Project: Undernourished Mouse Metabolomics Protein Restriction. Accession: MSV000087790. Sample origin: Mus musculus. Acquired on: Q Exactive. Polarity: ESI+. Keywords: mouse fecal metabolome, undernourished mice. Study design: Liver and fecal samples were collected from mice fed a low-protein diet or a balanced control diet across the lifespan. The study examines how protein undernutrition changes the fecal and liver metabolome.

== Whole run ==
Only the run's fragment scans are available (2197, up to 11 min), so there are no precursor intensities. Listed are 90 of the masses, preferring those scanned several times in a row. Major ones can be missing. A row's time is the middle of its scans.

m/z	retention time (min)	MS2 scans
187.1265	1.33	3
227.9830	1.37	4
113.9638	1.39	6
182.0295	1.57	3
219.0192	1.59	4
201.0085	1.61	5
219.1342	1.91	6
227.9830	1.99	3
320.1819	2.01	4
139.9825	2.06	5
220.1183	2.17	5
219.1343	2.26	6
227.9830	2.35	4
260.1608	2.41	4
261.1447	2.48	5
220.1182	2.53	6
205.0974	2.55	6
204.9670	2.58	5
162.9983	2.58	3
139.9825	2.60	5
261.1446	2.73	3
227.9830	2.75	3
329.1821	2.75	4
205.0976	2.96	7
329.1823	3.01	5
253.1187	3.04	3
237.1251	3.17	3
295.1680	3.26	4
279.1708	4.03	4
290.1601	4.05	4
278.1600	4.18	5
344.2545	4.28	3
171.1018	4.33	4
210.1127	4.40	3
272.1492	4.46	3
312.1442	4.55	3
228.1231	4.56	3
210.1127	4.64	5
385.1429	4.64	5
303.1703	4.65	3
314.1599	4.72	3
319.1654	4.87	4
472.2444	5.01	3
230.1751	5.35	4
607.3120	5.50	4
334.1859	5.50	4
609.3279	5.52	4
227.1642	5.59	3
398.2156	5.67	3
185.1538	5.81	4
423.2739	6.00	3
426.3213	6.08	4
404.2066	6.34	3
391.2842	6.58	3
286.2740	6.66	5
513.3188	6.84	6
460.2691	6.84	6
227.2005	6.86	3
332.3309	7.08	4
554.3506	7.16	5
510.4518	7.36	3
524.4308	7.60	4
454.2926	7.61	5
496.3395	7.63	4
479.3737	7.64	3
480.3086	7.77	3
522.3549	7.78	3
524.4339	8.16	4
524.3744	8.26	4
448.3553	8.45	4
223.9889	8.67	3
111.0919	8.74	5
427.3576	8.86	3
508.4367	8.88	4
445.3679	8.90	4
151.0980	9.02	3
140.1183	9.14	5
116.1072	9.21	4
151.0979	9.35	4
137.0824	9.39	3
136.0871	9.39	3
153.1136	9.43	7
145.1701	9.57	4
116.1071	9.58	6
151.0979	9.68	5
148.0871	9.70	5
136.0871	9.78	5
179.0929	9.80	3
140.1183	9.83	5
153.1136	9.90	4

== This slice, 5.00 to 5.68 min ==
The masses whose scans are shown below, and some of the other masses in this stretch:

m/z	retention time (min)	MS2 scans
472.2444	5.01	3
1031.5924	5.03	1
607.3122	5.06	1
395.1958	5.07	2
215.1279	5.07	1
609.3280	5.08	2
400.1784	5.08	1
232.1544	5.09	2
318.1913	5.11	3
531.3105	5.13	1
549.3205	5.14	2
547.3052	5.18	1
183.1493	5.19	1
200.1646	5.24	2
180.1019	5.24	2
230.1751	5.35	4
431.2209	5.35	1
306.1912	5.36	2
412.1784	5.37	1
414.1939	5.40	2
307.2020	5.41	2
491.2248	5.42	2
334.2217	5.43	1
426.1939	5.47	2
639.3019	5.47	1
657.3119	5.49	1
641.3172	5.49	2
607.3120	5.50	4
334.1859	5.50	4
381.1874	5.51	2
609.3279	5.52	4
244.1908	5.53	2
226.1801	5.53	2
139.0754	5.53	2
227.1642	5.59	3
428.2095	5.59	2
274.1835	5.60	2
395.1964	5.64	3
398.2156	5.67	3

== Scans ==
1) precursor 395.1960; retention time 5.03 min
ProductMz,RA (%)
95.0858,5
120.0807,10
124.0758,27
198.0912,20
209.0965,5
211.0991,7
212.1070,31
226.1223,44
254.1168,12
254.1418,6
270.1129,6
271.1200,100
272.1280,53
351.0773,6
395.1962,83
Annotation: By mass alone: 120.0807 C8H10N+, 95.0858 C7H11+. Ranked ion formulas (unconfirmed): C23H27N2O4+, score 0.50.

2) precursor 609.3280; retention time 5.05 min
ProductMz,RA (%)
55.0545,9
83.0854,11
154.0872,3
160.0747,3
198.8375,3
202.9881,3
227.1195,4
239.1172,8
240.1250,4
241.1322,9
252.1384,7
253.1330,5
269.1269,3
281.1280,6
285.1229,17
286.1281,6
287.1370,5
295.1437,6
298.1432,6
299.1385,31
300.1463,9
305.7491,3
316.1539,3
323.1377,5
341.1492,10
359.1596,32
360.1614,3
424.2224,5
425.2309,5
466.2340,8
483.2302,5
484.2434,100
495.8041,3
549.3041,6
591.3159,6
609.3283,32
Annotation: Ion formula probably C33H45N4O7+.
Fragment ions: 55.0545 C4H7+; 83.0854 C6H11+; 239.1172 C15H15N2O+; 241.1322 C15H17N2O+; 252.1384 C17H18NO+; 253.1330 C16H17N2O+; 281.1280 C17H17N2O2+; 285.1229 C16H17N2O3+; 295.1437 C18H19N2O2+; 298.1432 C18H20NO3+; 299.1385 C17H19N2O3+; 323.1377 C19H19N2O3+; 341.1492 C19H21N2O4+; 359.1596 C19H23N2O5+; 424.2224 C24H30N3O4+ loss of C9H15NO3; 466.2340 C26H32N3O5+ loss of C7H13NO2; 483.2302 C30H31N2O4+; 484.2434 C26H34N3O6+ loss of C7H11NO; 549.3041 C31H41N4O5+ loss of C2H4O2; 591.3159 C33H43N4O6+ loss of H2O; 609.3283 C33H45N4O7+ precursor

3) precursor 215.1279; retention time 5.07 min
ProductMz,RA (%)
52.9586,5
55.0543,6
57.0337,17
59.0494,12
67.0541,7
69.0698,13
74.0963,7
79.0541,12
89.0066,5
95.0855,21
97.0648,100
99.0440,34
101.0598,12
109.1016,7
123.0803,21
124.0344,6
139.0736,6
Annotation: Ion C11H19O4+, likely [M+H]+ of C11H18O4; structure open.
Fragment ions: 55.0543 C4H7+ loss of C7H12O4; 57.0337 C3H5O+ loss of C8H14O3; 59.0494 C3H7O+ loss of C8H12O3; 67.0541 C5H7+ loss of C6H12O4; 69.0698 C5H9+ loss of C6H10O4; 79.0541 C6H7+ loss of C5H12O4; 95.0855 C7H11+ loss of C4H8O4; 97.0648 C6H9O+ loss of C5H10O3; 99.0440 C5H7O2+ loss of C6H12O2; 101.0598 C5H9O2+ loss of C6H10O2; 109.1016 C8H13+ loss of C3H6O4; 123.0803 C8H11O+ loss of C3H8O3

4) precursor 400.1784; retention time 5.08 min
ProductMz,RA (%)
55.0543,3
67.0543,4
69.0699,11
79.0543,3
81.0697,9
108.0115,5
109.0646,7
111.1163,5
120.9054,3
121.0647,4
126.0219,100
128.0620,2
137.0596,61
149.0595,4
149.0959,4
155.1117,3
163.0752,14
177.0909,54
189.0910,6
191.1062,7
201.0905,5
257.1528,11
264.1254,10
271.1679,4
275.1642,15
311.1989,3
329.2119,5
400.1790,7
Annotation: Ion C19H30NO6S+, likely [M+H]+ of C19H29NO6S; structure open.
Fragment ions: 69.0699 C5H9+; 81.0697 C6H9+; 108.0115 C2H6NO2S+; 109.0646 C7H9O+; 111.1163 C8H15+; 121.0647 C8H9O+; 126.0219 C2H8NO3S+; 137.0596 C8H9O2+; 149.0595 C9H9O2+; 149.0959 C10H13O+; 163.0752 C10H11O2+; 177.0909 C11H13O2+; 189.0910 C12H13O2+; 191.1062 C12H15O2+; 201.0905 C13H13O2+; 257.1528 C17H21O2+; 264.1254 C11H22NO4S+ loss of C8H8O2; 275.1642 C17H23O3+ loss of C2H7NO3S; 400.1790 C19H30NO6S+ precursor
Possible structures for C19H29NO6S [M+H]+ (probability): Cc1cc(O)cc2c1OC(C)(CCCC(C)C(=O)NCCS(=O)(=O)O)CC2 (in silico): 0.17; something else: 0.83

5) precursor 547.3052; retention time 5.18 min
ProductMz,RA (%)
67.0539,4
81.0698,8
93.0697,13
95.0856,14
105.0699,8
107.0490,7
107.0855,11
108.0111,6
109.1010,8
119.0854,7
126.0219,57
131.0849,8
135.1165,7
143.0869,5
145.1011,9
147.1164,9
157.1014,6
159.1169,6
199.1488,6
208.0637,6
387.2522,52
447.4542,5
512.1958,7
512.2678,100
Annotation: Ion formula probably C26H47N2O8S+. This ion alone may not settle the call.
Fragment ions: 67.0539 C5H7+; 81.0698 C6H9+; 93.0697 C7H9+; 95.0856 C7H11+; 105.0699 C8H9+; 107.0490 C7H7O+; 107.0855 C8H11+; 108.0111 C2H6NO2S+; 109.1010 C8H13+; 119.0854 C9H11+; 126.0219 C2H8NO3S+; 131.0849 C10H11+; 135.1165 C10H15+; 145.1011 C11H13+; 147.1164 C11H15+; 157.1014 C12H13+; 159.1169 C12H15+; 199.1488 C15H19+; 208.0637 C7H14NO4S+; 387.2522 C24H35O4+; 512.2678 C26H42NO7S+ loss of H2O + NH3

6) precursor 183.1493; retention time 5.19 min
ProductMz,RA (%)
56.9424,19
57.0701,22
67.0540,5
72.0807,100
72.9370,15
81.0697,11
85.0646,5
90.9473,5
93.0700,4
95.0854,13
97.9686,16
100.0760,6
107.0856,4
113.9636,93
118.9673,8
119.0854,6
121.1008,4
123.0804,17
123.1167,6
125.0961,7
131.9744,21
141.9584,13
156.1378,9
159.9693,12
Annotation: Ion C10H19N2O+, likely [M+H]+ of C10H18N2O; structure open. Much of the strong signal is not assigned to this ion.

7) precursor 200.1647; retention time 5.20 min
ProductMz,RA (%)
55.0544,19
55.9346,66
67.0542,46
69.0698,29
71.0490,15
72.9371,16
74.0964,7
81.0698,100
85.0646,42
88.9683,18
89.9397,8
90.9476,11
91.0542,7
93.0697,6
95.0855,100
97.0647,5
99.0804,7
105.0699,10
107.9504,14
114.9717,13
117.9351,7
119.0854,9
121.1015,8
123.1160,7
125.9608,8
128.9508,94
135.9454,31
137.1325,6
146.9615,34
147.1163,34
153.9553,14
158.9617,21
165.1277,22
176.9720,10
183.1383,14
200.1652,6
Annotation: Ion formula probably C11H22NO2+.
Fragment ions: 55.0544 C4H7+ loss of C7H15NO2; 67.0542 C5H7+ loss of C6H15NO2; 69.0698 C5H9+ loss of C6H13NO2; 71.0490 C4H7O+ loss of C7H15NO; 81.0698 C6H9+ loss of C5H13NO2; 85.0646 C5H9O+ loss of C6H13NO; 91.0542 C7H7+; 93.0697 C7H9+; 95.0855 C7H11+ loss of C4H11NO2; 97.0647 C6H9O+ loss of C5H13NO; 99.0804 C6H11O+ loss of C5H11NO; 105.0699 C8H9+; 119.0854 C9H11+; 121.1015 C9H13+; 123.1160 C9H15+ loss of C2H7NO2; 137.1325 C10H17+ loss of CH5NO2; 147.1163 C11H15+ loss of 2 H2O + NH3; 165.1277 C11H17O+ loss of H2O + NH3; 183.1383 C11H19O2+ loss of NH3; 200.1652 C11H22NO2+ precursor

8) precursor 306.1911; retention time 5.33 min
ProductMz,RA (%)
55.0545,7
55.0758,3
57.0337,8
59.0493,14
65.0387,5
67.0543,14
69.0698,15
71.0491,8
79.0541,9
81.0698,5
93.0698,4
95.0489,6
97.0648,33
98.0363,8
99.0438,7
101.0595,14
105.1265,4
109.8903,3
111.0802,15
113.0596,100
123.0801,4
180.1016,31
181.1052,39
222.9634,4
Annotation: Ion formula probably C14H28NO6+.
Fragment ions: 55.0545 C4H7+; 57.0337 C3H5O+; 59.0493 C3H7O+; 65.0387 C5H5+; 67.0543 C5H7+; 69.0698 C5H9+; 71.0491 C4H7O+; 79.0541 C6H7+; 81.0698 C6H9+; 93.0698 C7H9+; 95.0489 C6H7O+; 97.0648 C6H9O+; 99.0438 C5H7O2+; 101.0595 C5H9O2+; 111.0802 C7H11O+ loss of C7H17NO5; 113.0596 C6H9O2+ loss of C8H19NO4

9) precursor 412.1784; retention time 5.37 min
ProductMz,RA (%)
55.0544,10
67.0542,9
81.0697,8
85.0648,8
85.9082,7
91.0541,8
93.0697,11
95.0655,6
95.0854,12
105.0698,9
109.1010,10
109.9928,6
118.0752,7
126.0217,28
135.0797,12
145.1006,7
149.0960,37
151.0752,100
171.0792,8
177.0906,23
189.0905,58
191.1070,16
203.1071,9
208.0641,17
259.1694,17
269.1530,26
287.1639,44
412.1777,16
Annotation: By mass alone: 145.1006 C11H13+, 109.1010 C8H13+, 105.0698 C8H9+, 95.0854 C7H11+, 93.0697 C7H9+, 91.0541 C7H7+, 81.0697 C6H9+, 67.0542 C5H7+, 55.0544 C4H7+. Ranked ion formulas (unconfirmed): C20H30NO6S+, score 0.43; C23H27ClN3O2+, score 0.13.

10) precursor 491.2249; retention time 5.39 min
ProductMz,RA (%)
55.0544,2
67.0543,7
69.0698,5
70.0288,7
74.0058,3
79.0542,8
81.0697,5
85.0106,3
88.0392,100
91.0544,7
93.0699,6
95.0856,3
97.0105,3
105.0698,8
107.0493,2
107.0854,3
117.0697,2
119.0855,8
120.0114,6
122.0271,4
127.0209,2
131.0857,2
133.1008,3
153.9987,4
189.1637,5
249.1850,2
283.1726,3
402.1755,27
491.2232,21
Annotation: Ion C22H39N2O6S2+, likely [M+H]+ of C22H38N2O6S2; structure open.
Fragment ions: 67.0543 C5H7+; 69.0698 C5H9+; 70.0288 C3H4NO+; 79.0542 C6H7+; 81.0697 C6H9+; 88.0392 C3H6NO2+; 91.0544 C7H7+; 93.0699 C7H9+; 105.0698 C8H9+; 119.0855 C9H11+; 120.0114 C3H6NO2S+; 189.1637 C14H21+; 402.1755 C19H32NO4S2+ loss of C3H7NO2; 491.2232 C22H39N2O6S2+ precursor

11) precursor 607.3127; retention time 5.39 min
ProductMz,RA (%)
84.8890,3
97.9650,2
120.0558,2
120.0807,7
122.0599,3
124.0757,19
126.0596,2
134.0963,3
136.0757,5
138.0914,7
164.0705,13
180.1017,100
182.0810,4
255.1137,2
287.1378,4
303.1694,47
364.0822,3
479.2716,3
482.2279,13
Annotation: Ion C33H43N4O7+, likely [M+H]+ of C33H42N4O7; structure open.
Fragment ions: 120.0807 C8H10N+; 124.0757 C7H10NO+; 136.0757 C8H10NO+; 138.0914 C8H12NO+; 164.0705 C9H10NO2+; 180.1017 C10H14NO2+; 182.0810 C9H12NO3+; 287.1378 C16H19N2O3+; 303.1694 C17H23N2O3+; 482.2279 C26H32N3O6+ loss of C7H11NO

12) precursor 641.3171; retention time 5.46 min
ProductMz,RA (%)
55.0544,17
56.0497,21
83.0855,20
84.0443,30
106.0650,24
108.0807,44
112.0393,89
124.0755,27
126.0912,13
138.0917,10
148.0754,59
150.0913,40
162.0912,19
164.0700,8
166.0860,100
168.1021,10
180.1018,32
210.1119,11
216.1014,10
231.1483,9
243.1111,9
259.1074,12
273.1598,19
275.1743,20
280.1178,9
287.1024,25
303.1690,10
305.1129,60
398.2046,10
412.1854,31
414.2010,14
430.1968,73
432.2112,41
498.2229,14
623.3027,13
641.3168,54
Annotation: Neutral losses: H2O to 623.3027. By mass alone: 112.0393 C5H6NO2+, 108.0807 C7H10N+, 106.0650 C7H8N+, 84.0443 C4H6NO+, 83.0855 C6H11+, 56.0497 C3H6N+, 55.0544 C4H7+. Often a marker: 84.0443 (glutamate or glutamine fragment); isomers are possible.

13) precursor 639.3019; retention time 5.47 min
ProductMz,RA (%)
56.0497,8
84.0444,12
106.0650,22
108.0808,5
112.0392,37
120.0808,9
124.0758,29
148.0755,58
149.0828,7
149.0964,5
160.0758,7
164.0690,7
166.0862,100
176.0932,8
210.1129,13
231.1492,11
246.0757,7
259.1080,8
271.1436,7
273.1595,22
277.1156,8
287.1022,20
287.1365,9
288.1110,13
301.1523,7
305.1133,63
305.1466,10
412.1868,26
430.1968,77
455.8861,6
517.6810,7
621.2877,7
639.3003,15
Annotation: By mass alone: 120.0808 C8H10N+, 112.0392 C5H6NO2+, 108.0808 C7H10N+, 106.0650 C7H8N+, 84.0444 C4H6NO+, 56.0497 C3H6N+. Ranked ion formulas (unconfirmed): C33H43N4O9+, score 0.10.

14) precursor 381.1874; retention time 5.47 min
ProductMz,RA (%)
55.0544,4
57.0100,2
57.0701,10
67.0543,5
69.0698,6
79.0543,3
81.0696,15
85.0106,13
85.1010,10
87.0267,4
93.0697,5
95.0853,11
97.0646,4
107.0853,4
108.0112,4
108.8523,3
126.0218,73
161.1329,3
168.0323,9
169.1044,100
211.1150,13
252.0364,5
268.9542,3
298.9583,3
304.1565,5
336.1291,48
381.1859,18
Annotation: Ion formula probably C18H30NaO7+. This ion alone may not settle the call. Much of the strong signal is not assigned to this ion.

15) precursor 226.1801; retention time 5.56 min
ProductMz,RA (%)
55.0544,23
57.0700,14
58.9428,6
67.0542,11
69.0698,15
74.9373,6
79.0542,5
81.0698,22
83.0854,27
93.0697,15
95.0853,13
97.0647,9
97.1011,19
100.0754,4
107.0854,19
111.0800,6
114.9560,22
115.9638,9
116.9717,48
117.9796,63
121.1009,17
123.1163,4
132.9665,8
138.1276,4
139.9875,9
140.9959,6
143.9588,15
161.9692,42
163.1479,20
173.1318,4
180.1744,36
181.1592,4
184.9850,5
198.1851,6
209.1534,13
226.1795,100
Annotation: Composition C13H24NO2+; not identified further. A better scan would help confirm this.
Fragment ions: 55.0544 C4H7+ loss of C9H17NO2; 57.0700 C4H9+ loss of C9H15NO2; 67.0542 C5H7+ loss of C8H17NO2; 69.0698 C5H9+ loss of C8H15NO2; 79.0542 C6H7+ loss of C7H17NO2; 81.0698 C6H9+ loss of C7H15NO2; 83.0854 C6H11+ loss of C7H13NO2; 93.0697 C7H9+ loss of C6H15NO2; 95.0853 C7H11+ loss of C6H13NO2; 97.0647 C6H9O+ loss of C7H15NO; 97.1011 C7H13+ loss of C6H11NO2; 100.0754 C5H10NO+ loss of C8H14O; 107.0854 C8H11+ loss of C5H13NO2; 111.0800 C7H11O+ loss of C6H13NO; 121.1009 C9H13+ loss of C4H11NO2; 123.1163 C9H15+ loss of C4H9NO2; 138.1276 C9H16N+ loss of C4H8O2; 163.1479 C12H19+ loss of CH5NO2; 173.1318 C13H17+ loss of 2 H2O + NH3; 180.1744 C12H22N+ loss of CH2O2; 181.1592 C12H21O+ loss of CH3NO; 198.1851 C12H24NO+ loss of CO; 209.1534 C13H21O2+ loss of NH3; 226.1795 C13H24NO2+ precursor

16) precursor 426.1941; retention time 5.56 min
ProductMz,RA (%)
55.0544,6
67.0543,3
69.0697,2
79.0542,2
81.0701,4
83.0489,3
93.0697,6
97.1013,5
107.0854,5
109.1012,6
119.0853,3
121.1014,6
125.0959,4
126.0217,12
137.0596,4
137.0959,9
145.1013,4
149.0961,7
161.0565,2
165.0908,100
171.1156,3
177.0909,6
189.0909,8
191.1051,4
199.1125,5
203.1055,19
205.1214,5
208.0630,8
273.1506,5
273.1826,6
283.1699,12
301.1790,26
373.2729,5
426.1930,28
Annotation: Ion C21H32NO6S+, likely [M+H]+ of C21H31NO6S; structure open.
Fragment ions: 55.0544 C4H7+; 93.0697 C7H9+; 97.1013 C7H13+; 107.0854 C8H11+; 109.1012 C8H13+; 121.1014 C9H13+; 126.0217 C2H8NO3S+; 137.0959 C9H13O+; 149.0961 C10H13O+; 165.0908 C10H13O2+; 177.0909 C11H13O2+; 189.0909 C12H13O2+; 199.1125 C14H15O+; 203.1055 C13H15O2+; 205.1214 C13H17O2+; 208.0630 C7H14NO4S+; 273.1506 C14H25O3S+ loss of C7H7NO3; 283.1699 C19H23O2+; 301.1790 C19H25O3+ loss of C2H7NO3S; 426.1930 C21H32NO6S+ precursor

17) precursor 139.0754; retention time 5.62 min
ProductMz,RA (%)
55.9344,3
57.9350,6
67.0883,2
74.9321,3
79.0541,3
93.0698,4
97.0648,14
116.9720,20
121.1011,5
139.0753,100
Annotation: Ion C8H11O2+, likely [M+H]+ of C8H10O2; structure open.

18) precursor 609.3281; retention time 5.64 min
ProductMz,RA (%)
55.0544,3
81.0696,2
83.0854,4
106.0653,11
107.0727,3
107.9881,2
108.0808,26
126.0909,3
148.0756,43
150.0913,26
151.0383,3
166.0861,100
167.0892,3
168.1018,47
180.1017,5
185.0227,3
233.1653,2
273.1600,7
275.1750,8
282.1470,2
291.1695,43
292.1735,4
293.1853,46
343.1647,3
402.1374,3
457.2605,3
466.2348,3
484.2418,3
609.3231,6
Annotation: Ion C33H45N4O7+, likely [M+H]+ of C33H44N4O7; structure open. Class: Tetrapyrroles and derivatives.
Fragment ions: 83.0854 C6H11+; 106.0653 C7H8N+; 108.0808 C7H10N+; 148.0756 C9H10NO+; 150.0913 C9H12NO+; 166.0861 C9H12NO2+; 168.1018 C9H14NO2+; 180.1017 C10H14NO2+; 273.1600 C16H21N2O2+; 275.1750 C16H23N2O2+; 291.1695 C16H23N2O3+; 293.1853 C16H25N2O3+; 609.3231 C33H45N4O7+ precursor
Possible structures for C33H44N4O7 [M+H]+ (probability): CCC1=C(C)C(Cc2[nH]c(Cc3[nH]c(CC4NC(=O)C(C)=C4CCO)c(C)c3CCC(=O)O)c(CCC(=O)O)c2C)NC1=O: 0.10; something else: 0.90

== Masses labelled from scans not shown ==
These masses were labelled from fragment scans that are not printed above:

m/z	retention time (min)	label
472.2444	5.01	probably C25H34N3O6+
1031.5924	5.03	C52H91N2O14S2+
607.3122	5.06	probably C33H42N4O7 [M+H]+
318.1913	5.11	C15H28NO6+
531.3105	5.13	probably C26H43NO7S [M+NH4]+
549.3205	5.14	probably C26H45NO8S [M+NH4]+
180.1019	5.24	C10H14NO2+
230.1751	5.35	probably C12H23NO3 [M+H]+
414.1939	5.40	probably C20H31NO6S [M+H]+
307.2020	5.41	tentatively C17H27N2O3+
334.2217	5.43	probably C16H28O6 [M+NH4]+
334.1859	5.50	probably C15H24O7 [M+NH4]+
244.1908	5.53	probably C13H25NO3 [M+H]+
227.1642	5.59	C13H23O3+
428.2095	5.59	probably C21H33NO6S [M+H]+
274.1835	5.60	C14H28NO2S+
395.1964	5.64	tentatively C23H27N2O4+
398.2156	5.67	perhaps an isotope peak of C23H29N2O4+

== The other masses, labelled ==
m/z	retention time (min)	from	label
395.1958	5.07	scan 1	unknown
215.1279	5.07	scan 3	probably C11H18O4 [M+H]+
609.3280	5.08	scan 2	tentatively C33H45N4O7+
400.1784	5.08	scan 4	probably C19H29NO6S [M+H]+
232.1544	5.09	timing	probably [M+NH4]+ of the molecule that gives 215.1279 (C11H18O4)
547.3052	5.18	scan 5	tentatively C26H47N2O8S+
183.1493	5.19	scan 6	probably C10H18N2O [M+H]+ (the spectrum may be mixed)
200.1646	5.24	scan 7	tentatively C11H22NO2+
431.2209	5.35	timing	probably [M+NH4]+ of the molecule that gives 414.1939 (C20H31NO6S)
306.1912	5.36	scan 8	tentatively C14H28NO6+
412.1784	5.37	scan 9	unknown
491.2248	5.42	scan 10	probably C22H38N2O6S2 [M+H]+
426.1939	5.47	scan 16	probably C21H31NO6S [M+H]+
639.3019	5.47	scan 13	unknown
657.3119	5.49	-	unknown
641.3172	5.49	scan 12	unknown
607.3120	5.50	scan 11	probably C33H42N4O7 [M+H]+
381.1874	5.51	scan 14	tentatively C18H30NaO7+ (the spectrum may be mixed)
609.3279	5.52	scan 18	probably C33H44N4O7 [M+H]+
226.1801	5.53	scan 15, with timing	probably [M+H-H2O]+ of the molecule that gives 244.1908 (C13H25NO3)
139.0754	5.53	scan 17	probably C8H10O2 [M+H]+

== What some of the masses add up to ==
- At 5.07 min, 2 masses probably come from one molecule, C11H18O4: 215.1279 [M+H]+ and 232.1544 [M+NH4]+.
- At 5.40 min, 2 masses probably come from one molecule, C20H31NO6S: 414.1939 [M+H]+ and 431.2209 [M+NH4]+.
- At 5.53 min, 2 masses probably come from one molecule, C13H25NO3: 244.1908 [M+H]+ and 226.1801 [M+H-H2O]+.